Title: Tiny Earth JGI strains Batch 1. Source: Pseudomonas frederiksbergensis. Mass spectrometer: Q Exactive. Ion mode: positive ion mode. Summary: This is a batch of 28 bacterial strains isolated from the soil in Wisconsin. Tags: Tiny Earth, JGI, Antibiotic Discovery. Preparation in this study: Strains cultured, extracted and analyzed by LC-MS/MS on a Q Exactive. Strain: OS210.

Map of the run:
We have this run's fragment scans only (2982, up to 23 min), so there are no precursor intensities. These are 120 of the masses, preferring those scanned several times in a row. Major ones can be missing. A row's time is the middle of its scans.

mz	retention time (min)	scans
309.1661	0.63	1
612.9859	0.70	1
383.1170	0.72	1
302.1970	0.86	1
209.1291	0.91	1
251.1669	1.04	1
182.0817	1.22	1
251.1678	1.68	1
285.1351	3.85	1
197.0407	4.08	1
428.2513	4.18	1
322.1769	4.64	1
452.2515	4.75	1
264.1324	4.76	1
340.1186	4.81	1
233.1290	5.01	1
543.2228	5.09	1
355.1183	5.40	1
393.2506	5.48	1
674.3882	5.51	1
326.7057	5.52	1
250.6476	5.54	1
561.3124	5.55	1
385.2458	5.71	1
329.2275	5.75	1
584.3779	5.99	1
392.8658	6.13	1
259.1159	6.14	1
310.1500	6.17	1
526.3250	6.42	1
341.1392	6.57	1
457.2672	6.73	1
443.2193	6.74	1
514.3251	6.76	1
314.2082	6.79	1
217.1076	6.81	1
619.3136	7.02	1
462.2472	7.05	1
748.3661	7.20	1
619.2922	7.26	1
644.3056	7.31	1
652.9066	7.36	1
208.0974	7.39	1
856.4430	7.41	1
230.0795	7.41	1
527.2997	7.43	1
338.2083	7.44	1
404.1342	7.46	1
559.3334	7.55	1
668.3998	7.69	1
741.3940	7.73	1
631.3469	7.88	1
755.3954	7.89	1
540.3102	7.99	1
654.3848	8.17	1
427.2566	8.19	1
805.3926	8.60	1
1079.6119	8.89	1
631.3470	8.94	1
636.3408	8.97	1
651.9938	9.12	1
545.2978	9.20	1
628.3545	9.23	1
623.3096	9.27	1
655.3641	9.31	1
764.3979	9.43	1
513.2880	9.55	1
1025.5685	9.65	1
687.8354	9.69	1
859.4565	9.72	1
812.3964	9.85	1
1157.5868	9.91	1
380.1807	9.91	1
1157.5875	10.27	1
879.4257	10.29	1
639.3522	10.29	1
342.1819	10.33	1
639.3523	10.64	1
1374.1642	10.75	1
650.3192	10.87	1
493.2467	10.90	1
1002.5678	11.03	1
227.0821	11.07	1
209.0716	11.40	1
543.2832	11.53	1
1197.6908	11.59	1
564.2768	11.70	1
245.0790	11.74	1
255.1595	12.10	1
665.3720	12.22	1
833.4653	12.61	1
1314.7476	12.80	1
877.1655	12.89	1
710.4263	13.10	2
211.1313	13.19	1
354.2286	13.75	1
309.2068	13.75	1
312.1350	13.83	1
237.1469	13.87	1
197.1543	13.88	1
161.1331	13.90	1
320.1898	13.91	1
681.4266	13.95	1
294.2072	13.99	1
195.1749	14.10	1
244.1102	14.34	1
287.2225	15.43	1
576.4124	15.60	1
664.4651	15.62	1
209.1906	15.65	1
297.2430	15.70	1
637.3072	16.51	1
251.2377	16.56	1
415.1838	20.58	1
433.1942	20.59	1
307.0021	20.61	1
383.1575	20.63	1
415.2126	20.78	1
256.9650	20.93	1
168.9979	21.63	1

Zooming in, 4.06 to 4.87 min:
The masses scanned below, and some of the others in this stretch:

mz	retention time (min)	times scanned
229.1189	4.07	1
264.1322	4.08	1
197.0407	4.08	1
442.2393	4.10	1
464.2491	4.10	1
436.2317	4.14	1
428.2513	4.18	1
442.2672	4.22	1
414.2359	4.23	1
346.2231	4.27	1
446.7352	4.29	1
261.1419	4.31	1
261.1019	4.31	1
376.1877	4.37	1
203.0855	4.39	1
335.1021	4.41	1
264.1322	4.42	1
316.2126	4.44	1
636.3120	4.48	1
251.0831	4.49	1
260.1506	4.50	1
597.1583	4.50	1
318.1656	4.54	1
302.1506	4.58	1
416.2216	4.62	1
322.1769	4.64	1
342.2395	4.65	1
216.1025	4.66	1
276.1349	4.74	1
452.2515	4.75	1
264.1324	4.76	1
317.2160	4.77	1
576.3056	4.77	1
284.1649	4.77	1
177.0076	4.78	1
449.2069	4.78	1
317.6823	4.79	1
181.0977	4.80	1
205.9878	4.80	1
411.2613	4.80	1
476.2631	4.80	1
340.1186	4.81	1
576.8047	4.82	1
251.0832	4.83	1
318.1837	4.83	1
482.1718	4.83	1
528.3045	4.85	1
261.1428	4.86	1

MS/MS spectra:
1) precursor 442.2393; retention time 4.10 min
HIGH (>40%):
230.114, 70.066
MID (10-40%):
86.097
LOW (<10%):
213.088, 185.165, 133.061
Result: Ion formula probably C20H33N4O7+. The selected precursor is its M+1 isotope peak.

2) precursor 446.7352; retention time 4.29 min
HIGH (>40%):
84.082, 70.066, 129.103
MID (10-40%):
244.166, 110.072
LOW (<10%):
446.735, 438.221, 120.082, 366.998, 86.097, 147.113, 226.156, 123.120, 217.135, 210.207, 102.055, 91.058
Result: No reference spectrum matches. No formula scored well. Low-mass fragments fit 129.103 C6H13N2O+, 120.082 C8H10N+, 110.072 C5H8N3+.

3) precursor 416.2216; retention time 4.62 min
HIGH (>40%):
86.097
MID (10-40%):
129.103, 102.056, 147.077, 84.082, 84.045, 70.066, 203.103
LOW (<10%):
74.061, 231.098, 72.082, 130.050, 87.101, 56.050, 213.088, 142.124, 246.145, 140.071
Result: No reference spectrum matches. No formula scored well. Low-mass fragments fit 147.077 C5H11N2O3+, 130.050 C5H8NO3+, 129.103 C6H13N2O+, 102.056 C4H8NO2+, 86.097 C5H12N+, 84.082 C5H10N+, 84.045 C4H6NO+.

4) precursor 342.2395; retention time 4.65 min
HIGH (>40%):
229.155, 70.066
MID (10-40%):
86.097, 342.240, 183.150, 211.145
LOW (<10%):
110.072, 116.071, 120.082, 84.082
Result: Ion C17H32N3O4+, likely [M+H]+ of C17H31N3O4; structure open. Likely class: Carboxylic acids and derivatives.
Ranked candidates for C17H31N3O4 [M+H]+:
0.13 diprotin A, CCC(C)C(N)C(=O)N1CCCC1C(=O)NC(C(=O)O)C(C)CC
0.05 Ile-Leu-Pro, CCC(C)C(N)C(=O)NC(CC(C)C)C(=O)N1CCCC1C(=O)O
0.04 Ile-Ile-Pro, CCC(C)C(N)C(=O)NC(C(=O)N1CCCC1C(=O)O)C(C)CC
0.78 something else
Peak assignments:
m/z 342.240 C17H32N3O4+ precursor
m/z 229.155 C11H21N2O3+
m/z 211.145 C11H19N2O2+
m/z 183.150 C10H19N2O+
m/z 116.071 C5H10NO2+
m/z 110.072 C5H8N3+
m/z 86.097 C5H12N+
m/z 70.066 C4H8N+

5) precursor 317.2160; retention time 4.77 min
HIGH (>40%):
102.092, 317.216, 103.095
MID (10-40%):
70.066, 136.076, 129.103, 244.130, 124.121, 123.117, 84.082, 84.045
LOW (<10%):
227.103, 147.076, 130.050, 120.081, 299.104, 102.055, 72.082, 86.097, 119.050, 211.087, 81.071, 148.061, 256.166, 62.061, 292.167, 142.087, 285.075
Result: Ion C16H30NO5+, likely [M+H]+ of C16H29NO5; structure open. The selected precursor is its M+1 isotope peak.

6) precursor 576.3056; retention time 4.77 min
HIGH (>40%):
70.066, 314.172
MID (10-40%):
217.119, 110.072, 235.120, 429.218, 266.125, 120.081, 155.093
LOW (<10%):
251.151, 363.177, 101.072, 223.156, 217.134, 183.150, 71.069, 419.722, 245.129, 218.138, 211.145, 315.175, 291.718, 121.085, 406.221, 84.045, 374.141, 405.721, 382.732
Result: Ion C28H42N5O8+, likely [M+H]+ of C28H41N5O8; structure open.
Peak assignments:
m/z 429.218 C27H29N2O3+
m/z 363.177 C15H27N2O8+
m/z 314.172 C14H24N3O5+
m/z 245.129 C14H17N2O2+
m/z 235.120 C11H15N4O2+
m/z 217.134 C13H17N2O+
m/z 217.119 C9H17N2O4+
m/z 211.145 C11H19N2O2+
m/z 183.150 C10H19N2O+
m/z 155.093 C6H11N4O+
m/z 120.081 C8H10N+
m/z 110.072 C5H8N3+
m/z 101.072 C4H9N2O+
m/z 84.045 C4H6NO+
m/z 70.066 C4H8N+

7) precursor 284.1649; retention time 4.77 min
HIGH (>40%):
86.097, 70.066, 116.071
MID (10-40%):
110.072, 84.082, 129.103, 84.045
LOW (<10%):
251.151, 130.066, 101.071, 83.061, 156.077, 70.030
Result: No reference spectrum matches. No formula scored well. Low-mass fragments fit 130.066 C9H8N+, 110.072 C5H8N3+, 86.097 C5H12N+, 84.082 C5H10N+, 84.045 C4H6NO+.

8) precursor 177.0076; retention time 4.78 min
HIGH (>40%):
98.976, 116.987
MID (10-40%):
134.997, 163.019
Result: Reads as calcium adduct ion (CaC4H9O5+).

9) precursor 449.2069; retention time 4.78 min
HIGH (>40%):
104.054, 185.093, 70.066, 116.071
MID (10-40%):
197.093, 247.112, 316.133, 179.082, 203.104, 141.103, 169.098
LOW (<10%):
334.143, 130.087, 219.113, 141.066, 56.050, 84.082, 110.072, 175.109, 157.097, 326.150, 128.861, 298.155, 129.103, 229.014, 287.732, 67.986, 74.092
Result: [M+H]+ of C18H32N4O7S; a weak lead is CSCCC(NC(=O)C(NC(=O)C(N)C(C)O)C(C)O)C(=O)N1CCCC1C(=O)O or something close to it.
Peak assignments:
m/z 316.133 C13H22N3O4S+
m/z 247.112 C10H19N2O3S+
m/z 219.113 C12H15N2O2+
m/z 203.104 C8H15N2O4+
m/z 197.093 C9H13N2O3+
m/z 185.093 C8H13N2O3+
m/z 179.082 C9H11N2O2+
m/z 175.109 C7H15N2O3+
m/z 169.098 C8H13N2O2+
m/z 157.097 C7H13N2O2+
m/z 141.103 C7H13N2O+
m/z 141.066 C6H9N2O2+
m/z 130.087 C6H12NO2+
m/z 116.071 C5H10NO2+
m/z 110.072 C5H8N3+
m/z 104.054 C4H10NS+
m/z 84.082 C5H10N+
m/z 70.066 C4H8N+
m/z 56.050 C3H6N+

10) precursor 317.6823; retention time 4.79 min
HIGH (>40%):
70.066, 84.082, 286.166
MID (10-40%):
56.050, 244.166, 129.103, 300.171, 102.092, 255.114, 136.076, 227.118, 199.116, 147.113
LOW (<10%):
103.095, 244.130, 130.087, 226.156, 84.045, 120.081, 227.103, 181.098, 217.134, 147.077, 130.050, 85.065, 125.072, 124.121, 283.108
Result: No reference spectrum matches. No formula scored well. Low-mass fragments fit 102.092 C5H12NO+, 84.045 C4H6NO+.

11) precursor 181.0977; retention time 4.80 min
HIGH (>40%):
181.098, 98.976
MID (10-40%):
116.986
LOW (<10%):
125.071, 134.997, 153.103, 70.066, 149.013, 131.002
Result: Ion formula probably C9H13N2O2+. May be an in-source fragment.

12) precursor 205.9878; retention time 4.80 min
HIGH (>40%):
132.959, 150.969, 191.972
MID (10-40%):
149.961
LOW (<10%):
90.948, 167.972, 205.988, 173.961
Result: Reads as inorganic or metal-containing ion.

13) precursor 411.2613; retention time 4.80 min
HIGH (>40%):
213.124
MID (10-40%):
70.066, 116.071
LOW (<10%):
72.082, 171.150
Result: Likely CC(C)C(N)C(=O)NC(C(=O)N1CCCC1C(=O)N1CCCC1C(=O)O)C(C)C or a close isomer (C20H34N4O5, [M+H]+). Likely class: Polypeptides.
Peak assignments:
m/z 213.124 C10H17N2O3+
m/z 171.150 C9H19N2O+
m/z 116.071 C5H10NO2+
m/z 72.082 C4H10N+
m/z 70.066 C4H8N+

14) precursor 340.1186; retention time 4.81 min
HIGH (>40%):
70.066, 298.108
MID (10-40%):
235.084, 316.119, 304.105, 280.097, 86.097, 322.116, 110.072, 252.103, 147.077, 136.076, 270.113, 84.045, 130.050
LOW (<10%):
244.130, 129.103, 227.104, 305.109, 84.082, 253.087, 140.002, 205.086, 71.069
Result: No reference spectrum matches. No formula scored well. Losses from the precursor: C2H2O to 298.108, C2H4O2 to 280.097. Low-mass fragments fit 147.077 C5H11N2O3+, 136.076 C8H10NO+, 130.050 C5H8NO3+, 129.103 C6H13N2O+, 110.072 C5H8N3+, 86.097 C5H12N+.

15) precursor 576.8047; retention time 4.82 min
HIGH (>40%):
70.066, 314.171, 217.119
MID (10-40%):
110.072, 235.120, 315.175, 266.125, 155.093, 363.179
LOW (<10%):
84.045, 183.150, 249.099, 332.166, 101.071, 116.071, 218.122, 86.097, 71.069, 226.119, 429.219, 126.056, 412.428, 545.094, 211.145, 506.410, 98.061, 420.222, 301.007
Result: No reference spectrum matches. No formula scored well. Low-mass fragments fit 155.093 C6H11N4O+, 126.056 C6H8NO2+, 116.071 C5H10NO2+, 110.072 C5H8N3+, 101.071 C4H9N2O+, 86.097 C5H12N+, 84.045 C4H6NO+.

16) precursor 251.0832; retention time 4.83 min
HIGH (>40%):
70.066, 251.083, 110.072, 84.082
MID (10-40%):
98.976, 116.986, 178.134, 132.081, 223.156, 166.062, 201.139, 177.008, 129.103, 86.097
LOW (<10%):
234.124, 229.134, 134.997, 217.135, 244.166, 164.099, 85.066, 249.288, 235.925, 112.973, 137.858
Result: [M+Na]+ of C10H16N2O2S; a weak lead is cyclo(methionylpropyl), CSCCC1NC(=O)C2CCCN2C1=O or something close to it. Another ion of the same compound would help confirm this.
Peak assignments:
m/z 251.083 C10H16N2NaO2S+ precursor
m/z 132.081 C9H10N+
m/z 129.103 C6H13N2O+
m/z 86.097 C5H12N+
m/z 84.082 C5H10N+
m/z 70.066 C4H8N+

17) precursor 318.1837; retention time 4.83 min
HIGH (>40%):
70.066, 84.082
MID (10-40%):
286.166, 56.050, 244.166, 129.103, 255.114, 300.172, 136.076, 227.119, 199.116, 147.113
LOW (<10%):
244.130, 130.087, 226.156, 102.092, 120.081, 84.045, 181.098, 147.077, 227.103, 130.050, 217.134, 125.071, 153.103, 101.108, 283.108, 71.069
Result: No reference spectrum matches. No formula scored well. Low-mass fragments fit 147.113 C6H15N2O2+, 136.076 C8H10NO+, 130.087 C6H12NO2+, 129.103 C6H13N2O+, 120.081 C8H10N+, 102.092 C5H12NO+.

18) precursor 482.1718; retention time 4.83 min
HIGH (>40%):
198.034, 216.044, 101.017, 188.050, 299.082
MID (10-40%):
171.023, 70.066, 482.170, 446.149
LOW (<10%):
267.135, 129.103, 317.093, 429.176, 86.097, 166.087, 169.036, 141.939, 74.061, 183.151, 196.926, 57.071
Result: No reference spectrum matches. Ranked ion formulas (unconfirmed): C20H28N5O7S+, score 0.15. Low-mass fragments fit 166.087 C9H12NO2+, 129.103 C6H13N2O+, 86.097 C5H12N+.

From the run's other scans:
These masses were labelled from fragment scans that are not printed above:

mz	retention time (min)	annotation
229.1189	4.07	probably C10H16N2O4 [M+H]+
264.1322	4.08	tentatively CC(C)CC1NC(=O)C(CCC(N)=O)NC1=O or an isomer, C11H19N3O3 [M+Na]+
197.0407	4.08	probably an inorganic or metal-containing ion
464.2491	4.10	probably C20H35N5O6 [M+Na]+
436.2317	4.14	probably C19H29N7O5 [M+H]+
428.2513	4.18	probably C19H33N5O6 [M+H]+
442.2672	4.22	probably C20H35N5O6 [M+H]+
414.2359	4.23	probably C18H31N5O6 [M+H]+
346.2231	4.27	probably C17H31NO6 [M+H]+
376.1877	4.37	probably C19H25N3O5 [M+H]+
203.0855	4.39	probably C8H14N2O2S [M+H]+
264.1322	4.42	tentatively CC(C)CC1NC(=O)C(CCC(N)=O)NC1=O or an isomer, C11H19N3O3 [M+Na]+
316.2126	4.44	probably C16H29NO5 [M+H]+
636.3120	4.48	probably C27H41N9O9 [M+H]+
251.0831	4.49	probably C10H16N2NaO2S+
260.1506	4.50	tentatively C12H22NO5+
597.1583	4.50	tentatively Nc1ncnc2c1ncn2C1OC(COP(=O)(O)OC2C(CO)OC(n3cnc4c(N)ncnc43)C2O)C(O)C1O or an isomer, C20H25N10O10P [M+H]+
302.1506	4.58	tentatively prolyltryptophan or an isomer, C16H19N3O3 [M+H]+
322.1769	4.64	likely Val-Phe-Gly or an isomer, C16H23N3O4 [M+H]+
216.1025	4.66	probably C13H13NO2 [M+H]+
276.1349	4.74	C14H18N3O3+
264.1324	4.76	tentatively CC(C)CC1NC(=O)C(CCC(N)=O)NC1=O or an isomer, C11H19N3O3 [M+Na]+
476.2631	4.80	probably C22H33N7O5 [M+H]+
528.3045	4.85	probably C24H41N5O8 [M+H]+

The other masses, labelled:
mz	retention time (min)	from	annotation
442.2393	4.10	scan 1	perhaps an isotope peak of C20H33N4O7+
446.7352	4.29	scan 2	unknown
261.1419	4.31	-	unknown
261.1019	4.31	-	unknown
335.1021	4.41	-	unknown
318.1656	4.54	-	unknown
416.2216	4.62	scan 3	unknown
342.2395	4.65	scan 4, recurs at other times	probably C17H31N3O4 [M+H]+ (perhaps background, or a peak's tail)
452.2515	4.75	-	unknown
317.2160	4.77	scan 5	perhaps an isotope peak of C16H30NO5+
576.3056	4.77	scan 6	probably C28H41N5O8 [M+H]+
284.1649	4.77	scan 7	unknown
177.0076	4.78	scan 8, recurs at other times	probably a calcium adduct ion (perhaps background, or a peak's tail)
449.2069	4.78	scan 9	tentatively CSCCC(NC(=O)C(NC(=O)C(N)C(C)O)C(C)O)C(=O)N1CCCC1C(=O)O or an isomer, C18H32N4O7S [M+H]+
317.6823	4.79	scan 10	unknown
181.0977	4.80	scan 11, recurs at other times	tentatively C9H13N2O2+ (perhaps background, or a peak's tail)
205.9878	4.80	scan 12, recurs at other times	probably an inorganic or metal-containing ion (perhaps background, or a peak's tail)
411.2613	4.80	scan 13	likely CC(C)C(N)C(=O)NC(C(=O)N1CCCC1C(=O)N1CCCC1C(=O)O)C(C)C or an isomer, C20H34N4O5 [M+H]+
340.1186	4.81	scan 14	unknown
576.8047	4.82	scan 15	unknown
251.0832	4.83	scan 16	tentatively cyclo(methionylpropyl) or an isomer, C10H16N2O2S [M+Na]+
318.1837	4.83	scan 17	unknown
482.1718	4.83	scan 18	unknown
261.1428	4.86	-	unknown